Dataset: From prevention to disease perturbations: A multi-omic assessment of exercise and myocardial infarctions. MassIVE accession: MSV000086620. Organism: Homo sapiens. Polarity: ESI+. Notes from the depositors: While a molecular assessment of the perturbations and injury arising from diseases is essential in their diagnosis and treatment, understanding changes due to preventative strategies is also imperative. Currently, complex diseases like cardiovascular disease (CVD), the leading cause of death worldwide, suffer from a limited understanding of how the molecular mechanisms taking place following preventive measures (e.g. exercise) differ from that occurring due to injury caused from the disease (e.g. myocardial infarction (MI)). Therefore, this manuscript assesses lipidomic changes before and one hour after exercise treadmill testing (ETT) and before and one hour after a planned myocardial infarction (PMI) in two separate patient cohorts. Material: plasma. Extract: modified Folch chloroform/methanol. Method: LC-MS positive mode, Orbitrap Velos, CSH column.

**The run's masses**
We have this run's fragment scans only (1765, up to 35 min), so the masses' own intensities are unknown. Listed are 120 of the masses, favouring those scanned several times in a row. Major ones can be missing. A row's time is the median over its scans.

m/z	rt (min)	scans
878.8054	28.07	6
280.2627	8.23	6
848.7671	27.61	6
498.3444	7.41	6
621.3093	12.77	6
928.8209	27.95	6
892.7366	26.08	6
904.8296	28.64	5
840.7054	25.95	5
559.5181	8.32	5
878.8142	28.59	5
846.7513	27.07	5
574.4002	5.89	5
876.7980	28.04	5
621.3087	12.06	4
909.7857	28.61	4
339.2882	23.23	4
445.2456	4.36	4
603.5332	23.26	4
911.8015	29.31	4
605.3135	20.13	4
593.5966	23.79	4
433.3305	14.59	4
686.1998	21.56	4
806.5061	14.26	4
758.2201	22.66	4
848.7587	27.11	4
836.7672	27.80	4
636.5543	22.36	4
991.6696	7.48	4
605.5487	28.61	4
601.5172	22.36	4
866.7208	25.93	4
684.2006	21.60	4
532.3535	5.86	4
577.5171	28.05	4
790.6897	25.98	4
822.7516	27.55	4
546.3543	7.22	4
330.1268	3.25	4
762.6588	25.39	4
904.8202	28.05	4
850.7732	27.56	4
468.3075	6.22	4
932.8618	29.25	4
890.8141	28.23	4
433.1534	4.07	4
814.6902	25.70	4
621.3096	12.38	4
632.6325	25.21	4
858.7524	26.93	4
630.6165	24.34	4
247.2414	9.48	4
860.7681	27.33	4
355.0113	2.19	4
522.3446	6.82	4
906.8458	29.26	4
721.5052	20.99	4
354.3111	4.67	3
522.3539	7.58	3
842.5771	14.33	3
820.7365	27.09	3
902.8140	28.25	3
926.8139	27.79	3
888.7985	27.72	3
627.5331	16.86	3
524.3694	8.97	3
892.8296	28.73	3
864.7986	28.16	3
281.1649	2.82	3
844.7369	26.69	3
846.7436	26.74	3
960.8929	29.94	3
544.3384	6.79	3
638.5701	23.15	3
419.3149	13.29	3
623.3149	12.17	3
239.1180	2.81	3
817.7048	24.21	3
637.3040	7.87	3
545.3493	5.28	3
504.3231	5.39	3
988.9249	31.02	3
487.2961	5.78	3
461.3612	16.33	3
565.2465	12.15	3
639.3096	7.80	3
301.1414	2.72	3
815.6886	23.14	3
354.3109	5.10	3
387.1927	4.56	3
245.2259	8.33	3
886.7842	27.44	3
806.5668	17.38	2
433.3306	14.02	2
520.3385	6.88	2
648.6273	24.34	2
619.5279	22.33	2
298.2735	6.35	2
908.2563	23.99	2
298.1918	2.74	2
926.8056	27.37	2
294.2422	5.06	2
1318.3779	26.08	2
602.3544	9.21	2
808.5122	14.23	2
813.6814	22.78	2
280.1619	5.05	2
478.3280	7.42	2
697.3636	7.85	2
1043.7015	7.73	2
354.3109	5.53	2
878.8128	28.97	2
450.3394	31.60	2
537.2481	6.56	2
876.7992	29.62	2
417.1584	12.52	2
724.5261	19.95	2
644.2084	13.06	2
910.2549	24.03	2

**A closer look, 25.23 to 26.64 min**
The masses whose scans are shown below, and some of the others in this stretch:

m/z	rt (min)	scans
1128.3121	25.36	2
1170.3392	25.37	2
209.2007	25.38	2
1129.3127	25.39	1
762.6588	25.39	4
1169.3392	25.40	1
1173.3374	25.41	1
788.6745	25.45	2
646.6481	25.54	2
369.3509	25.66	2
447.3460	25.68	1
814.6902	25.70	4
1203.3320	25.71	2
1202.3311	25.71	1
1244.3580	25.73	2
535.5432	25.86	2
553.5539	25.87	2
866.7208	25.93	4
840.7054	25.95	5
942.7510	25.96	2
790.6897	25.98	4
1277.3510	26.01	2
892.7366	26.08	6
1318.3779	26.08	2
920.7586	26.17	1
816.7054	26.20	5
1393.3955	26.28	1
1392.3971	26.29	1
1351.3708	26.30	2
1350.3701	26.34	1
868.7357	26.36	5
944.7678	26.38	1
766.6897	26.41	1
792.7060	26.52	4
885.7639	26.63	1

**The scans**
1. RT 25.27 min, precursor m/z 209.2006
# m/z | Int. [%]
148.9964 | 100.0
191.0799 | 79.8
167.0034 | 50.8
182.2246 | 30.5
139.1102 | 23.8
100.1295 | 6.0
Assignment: The ion is C13H25N2+. A better scan would help confirm this. Some main peaks are unassigned, so the spectrum may be mixed.

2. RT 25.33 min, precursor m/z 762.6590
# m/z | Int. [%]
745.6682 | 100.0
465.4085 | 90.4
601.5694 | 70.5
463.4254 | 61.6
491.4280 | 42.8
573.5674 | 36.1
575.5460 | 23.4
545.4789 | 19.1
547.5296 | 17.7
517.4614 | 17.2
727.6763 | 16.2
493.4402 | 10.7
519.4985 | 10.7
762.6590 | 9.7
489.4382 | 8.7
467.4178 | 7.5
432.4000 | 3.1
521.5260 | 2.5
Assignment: The ion is C47H88NO6+. A better scan would help confirm this.

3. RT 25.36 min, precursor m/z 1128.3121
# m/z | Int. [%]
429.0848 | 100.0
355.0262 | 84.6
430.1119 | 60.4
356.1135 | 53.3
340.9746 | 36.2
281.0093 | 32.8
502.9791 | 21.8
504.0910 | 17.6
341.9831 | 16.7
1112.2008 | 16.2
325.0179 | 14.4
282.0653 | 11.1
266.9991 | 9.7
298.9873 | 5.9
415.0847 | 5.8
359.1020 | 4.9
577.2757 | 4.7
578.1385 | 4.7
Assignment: Reads as siloxane background ion. A better scan would help confirm this. Confidence 0.93.

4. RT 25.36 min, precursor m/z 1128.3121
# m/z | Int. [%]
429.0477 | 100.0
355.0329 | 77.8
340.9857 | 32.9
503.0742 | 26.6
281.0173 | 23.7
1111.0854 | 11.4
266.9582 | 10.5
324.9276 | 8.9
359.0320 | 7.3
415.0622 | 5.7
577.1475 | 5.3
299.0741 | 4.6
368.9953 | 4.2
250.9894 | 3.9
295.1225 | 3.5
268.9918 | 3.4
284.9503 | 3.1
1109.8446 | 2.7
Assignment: Reads as siloxane background ion. A better scan would help confirm this. Confidence 0.93.

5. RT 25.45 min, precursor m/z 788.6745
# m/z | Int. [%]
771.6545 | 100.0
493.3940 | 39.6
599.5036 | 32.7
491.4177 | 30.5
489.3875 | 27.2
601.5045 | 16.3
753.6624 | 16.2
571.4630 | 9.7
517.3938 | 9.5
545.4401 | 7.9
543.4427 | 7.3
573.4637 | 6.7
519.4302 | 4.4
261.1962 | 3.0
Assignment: Tentative composition C49H90NO6+. A better scan would help confirm this.

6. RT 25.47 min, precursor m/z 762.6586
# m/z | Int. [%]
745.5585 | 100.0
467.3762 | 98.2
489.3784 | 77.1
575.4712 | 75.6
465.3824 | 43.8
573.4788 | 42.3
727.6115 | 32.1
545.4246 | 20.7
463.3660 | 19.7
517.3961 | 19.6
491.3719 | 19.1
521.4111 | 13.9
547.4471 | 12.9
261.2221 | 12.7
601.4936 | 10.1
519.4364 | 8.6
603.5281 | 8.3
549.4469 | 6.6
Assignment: Tentative composition C47H88NO6+.

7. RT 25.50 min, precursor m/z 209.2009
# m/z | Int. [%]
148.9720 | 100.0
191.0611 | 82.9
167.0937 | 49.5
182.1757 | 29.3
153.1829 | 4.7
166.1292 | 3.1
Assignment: The ion is C13H25N2+. A better scan would help confirm this. Some main peaks are unassigned, so the spectrum may be mixed.

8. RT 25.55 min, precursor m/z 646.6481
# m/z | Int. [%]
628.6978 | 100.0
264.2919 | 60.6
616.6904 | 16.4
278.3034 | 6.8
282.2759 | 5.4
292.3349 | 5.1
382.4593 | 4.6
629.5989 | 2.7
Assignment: The ion is C43H84NO2+. A better scan would help confirm this. Some main peaks are unassigned, so the spectrum may be mixed.

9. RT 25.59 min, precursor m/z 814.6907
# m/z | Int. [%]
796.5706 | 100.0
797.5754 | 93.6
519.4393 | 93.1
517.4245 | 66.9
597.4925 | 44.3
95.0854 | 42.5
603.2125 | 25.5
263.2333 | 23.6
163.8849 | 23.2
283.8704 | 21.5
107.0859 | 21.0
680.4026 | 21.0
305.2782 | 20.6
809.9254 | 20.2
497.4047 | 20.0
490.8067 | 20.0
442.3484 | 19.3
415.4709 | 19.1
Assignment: The ion is C51H92NO6+.

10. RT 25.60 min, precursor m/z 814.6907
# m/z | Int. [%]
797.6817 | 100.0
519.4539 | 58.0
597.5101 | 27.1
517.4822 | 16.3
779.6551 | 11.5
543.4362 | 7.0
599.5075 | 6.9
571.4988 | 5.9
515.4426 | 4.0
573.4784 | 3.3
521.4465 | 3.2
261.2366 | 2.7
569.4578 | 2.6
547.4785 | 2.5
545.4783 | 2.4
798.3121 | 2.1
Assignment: Tentative composition C51H92NO6+.

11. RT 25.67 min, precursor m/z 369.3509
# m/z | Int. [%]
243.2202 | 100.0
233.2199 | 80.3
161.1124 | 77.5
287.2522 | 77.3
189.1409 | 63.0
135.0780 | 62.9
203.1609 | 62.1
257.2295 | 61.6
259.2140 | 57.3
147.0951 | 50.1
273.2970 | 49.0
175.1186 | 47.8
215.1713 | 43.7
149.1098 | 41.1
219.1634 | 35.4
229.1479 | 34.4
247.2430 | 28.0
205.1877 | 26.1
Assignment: The ion is C27H45+. A better scan would help confirm this. Some main peaks are unassigned, so the spectrum may be mixed.

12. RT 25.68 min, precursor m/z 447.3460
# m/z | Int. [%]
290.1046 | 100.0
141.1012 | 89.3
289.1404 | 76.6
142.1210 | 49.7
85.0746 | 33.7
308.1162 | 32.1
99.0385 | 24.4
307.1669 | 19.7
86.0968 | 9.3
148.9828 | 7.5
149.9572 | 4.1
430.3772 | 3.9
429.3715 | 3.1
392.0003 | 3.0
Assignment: Tentative composition C28H47O4+. A better scan would help confirm this. Some main peaks are unassigned, so the spectrum may be mixed.

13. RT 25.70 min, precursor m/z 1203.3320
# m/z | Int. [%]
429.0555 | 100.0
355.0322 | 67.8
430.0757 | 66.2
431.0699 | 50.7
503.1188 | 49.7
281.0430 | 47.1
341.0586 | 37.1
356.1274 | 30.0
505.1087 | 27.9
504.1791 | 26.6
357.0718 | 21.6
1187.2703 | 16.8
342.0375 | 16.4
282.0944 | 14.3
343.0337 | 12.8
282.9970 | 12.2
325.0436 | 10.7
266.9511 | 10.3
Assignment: Reads as siloxane background ion. A better scan would help confirm this. Confidence 0.93.

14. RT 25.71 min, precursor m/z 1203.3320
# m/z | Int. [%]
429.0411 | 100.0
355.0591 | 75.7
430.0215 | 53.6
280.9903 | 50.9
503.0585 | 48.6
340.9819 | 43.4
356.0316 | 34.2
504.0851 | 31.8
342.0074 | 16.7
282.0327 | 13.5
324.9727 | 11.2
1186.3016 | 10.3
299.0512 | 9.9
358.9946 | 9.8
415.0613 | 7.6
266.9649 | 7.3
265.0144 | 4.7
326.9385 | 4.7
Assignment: Reads as siloxane background ion. A better scan would help confirm this. Confidence 0.93.

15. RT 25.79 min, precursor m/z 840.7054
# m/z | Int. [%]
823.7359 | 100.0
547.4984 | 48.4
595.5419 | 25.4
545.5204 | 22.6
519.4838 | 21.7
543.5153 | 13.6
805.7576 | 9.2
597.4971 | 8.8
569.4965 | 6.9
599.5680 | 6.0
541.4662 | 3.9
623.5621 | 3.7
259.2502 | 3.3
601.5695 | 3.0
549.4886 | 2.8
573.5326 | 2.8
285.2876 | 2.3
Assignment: Tentative composition C53H94NO6+.

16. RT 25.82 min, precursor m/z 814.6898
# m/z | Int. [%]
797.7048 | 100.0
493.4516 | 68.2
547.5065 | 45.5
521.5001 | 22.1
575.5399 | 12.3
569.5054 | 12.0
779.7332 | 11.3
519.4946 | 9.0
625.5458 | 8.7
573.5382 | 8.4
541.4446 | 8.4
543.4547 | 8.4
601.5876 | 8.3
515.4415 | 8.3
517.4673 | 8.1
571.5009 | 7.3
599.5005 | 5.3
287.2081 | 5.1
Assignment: Tentative composition C51H92NO6+.

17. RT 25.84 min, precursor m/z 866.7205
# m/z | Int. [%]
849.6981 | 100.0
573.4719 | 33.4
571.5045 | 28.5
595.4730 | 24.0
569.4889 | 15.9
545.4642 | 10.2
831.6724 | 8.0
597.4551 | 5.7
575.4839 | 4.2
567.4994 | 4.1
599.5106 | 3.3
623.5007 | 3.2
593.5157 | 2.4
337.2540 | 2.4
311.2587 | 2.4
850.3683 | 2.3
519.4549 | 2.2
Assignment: Tentative composition C55H96NO6+.
Peaks: 567.4994 C35H67O5+ | 575.4839 C40H63O2+ | 595.4730 C39H63O4+ | 849.6981 C55H93O6+ (loss of NH3)

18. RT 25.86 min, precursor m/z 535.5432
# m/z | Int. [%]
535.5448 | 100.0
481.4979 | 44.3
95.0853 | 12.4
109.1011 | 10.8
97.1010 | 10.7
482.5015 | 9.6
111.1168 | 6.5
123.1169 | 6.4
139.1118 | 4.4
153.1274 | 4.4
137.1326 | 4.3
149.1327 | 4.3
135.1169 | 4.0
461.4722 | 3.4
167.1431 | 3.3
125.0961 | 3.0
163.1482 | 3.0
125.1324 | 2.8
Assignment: Tentative composition C36H71O2+. A better scan would help confirm this. Confidence 0.82.
Peaks: 95.0853 C7H11+ | 97.1010 C7H13+ | 109.1011 C8H13+ | 111.1168 C8H15+ | 123.1169 C9H15+ | 125.0961 C8H13O+ | 125.1324 C9H17+ | 135.1169 C10H15+ | 137.1326 C10H17+ | 139.1118 C9H15O+ | 149.1327 C11H17+ | 153.1274 C10H17O+ | 163.1482 C12H19+ | 167.1431 C11H19O+ | 461.4722 C32H61O+ (loss of C4H10O) | 481.4979 C32H65O2+ (loss of C4H6) | 535.5448 C36H71O2+ (precursor)
Chance of each structure for C36H70O2 [M+H]+: octadecyl octadec-10-enoate, CCCCCCCC=CCCCCCCCCC(=O)OCCCCCCCCCCCCCCCCCC 0.04 | tetradecyl (Z)-docos-13-enoate, CCCCCCCCC=CCCCCCCCCCCCC(=O)OCCCCCCCCCCCCCC 0.03 | [(Z)-docos-13-enyl] tetradecanoate, CCCCCCCCC=CCCCCCCCCCCCCOC(=O)CCCCCCCCCCCCC 0.03 | not listed 0.90

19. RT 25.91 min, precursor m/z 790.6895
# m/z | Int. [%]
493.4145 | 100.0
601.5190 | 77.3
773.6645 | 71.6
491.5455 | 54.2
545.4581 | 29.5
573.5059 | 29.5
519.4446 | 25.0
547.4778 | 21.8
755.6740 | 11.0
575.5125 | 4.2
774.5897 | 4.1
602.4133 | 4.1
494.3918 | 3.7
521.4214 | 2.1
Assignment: The ion is C49H92NO6+.

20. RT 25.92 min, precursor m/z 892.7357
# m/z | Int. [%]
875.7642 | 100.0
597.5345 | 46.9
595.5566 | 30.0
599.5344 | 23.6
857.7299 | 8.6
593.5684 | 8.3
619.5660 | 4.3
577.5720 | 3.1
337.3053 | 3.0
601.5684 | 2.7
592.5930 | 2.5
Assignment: Tentative composition C57H98NO6+. A better scan would help confirm this.

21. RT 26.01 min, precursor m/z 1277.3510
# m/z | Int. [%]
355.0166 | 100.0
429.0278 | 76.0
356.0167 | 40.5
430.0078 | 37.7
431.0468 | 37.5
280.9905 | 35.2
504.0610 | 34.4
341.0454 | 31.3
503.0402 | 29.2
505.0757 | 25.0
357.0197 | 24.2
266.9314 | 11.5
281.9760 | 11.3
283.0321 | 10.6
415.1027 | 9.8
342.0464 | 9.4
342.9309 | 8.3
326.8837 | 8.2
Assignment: Reads as siloxane background ion. A better scan would help confirm this. Confidence 0.93.

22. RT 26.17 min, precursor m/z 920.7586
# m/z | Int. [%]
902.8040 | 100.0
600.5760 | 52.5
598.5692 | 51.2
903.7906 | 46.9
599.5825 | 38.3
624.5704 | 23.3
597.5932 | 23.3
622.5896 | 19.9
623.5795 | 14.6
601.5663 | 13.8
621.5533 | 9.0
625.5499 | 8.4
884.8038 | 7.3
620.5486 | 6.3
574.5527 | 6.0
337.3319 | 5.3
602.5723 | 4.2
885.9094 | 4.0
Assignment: The ion is C59H100NO6+. What was isolated is the M+2 isotope of that ion.

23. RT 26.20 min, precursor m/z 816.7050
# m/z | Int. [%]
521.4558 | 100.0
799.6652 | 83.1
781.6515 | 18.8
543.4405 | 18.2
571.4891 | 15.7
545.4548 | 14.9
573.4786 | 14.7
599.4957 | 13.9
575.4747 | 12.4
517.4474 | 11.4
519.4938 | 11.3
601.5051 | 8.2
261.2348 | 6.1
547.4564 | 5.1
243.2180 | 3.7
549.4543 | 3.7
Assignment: Tentative composition C51H94NO6+.

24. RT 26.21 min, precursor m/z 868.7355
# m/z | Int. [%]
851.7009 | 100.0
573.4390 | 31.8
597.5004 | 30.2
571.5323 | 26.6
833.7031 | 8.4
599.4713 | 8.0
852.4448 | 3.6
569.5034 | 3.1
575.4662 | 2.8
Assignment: The ion is C55H98NO6+.

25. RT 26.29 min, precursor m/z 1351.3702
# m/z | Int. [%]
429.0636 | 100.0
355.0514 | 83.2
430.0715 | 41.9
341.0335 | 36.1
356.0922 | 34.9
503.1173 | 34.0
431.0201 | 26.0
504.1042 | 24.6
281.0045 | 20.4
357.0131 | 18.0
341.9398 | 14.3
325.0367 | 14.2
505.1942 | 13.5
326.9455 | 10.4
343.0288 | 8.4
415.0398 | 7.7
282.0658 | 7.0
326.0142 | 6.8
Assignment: Reads as siloxane background ion. A better scan would help confirm this. Confidence 0.93.

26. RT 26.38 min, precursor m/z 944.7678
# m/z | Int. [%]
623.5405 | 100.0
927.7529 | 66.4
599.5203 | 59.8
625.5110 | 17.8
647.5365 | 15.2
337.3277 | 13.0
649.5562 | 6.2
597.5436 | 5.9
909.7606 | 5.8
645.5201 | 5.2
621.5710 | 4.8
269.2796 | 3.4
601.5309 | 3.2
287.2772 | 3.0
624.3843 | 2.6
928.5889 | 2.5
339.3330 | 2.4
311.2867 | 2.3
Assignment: Tentative composition C61H102NO6+.
Peaks: 597.5436 C37H73O5+ | 599.5203 C43H67O+ | 623.5405 C42H71O3+ | 649.5562 C44H73O3+

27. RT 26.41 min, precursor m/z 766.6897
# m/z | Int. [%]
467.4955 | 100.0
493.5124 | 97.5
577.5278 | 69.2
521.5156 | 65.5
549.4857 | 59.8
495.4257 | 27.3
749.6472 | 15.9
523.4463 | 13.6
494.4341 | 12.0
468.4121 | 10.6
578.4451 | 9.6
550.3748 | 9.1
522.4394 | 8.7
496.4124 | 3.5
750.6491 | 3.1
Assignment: The ion is C47H92NO6+.

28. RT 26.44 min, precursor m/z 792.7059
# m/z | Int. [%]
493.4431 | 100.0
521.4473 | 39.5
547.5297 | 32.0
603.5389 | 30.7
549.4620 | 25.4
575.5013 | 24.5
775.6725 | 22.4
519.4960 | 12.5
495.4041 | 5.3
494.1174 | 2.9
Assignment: The ion is C49H94NO6+.

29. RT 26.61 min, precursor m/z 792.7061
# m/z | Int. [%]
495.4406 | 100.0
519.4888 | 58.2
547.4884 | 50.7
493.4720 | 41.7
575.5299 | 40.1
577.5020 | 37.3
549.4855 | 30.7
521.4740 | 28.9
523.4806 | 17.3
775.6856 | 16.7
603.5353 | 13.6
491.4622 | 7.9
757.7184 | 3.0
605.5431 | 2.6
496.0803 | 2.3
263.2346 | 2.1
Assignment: Tentative composition C49H94NO6+.

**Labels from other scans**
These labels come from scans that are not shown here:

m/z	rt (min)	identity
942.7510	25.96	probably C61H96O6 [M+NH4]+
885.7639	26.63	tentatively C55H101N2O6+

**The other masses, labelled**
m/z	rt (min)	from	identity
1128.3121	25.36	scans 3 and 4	probably a siloxane background ion
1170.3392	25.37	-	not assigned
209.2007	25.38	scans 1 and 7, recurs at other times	probably C13H25N2+ (the spectrum may be mixed) (perhaps background, or a peak's tail)
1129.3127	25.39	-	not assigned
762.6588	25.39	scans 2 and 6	probably C47H88NO6+
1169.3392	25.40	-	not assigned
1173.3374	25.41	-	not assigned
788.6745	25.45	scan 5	tentatively C49H90NO6+
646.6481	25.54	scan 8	probably C43H84NO2+ (the spectrum may be mixed)
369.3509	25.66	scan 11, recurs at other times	probably C27H45+ (the spectrum may be mixed) (perhaps background, or a peak's tail)
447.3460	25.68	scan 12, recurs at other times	tentatively C28H47O4+ (the spectrum may be mixed) (perhaps background, or a peak's tail)
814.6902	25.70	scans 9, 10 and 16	probably C51H92NO6+
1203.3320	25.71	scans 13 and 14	probably a siloxane background ion
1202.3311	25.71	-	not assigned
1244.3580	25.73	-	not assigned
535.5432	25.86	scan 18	tentatively C36H71O2+
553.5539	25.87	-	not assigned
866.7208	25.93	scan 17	tentatively C55H96NO6+
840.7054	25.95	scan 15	tentatively C53H94NO6+
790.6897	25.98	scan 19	probably C49H92NO6+
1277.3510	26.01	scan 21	probably a siloxane background ion
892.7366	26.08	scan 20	tentatively C57H98NO6+
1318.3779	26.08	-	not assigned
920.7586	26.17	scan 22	perhaps an isotope peak of C59H100NO6+
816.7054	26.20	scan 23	tentatively C51H94NO6+
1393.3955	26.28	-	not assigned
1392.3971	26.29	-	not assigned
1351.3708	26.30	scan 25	probably a siloxane background ion
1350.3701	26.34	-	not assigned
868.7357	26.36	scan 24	probably C55H98NO6+
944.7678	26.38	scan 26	tentatively C61H102NO6+
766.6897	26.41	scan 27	probably C47H92NO6+
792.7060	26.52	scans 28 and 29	probably C49H94NO6+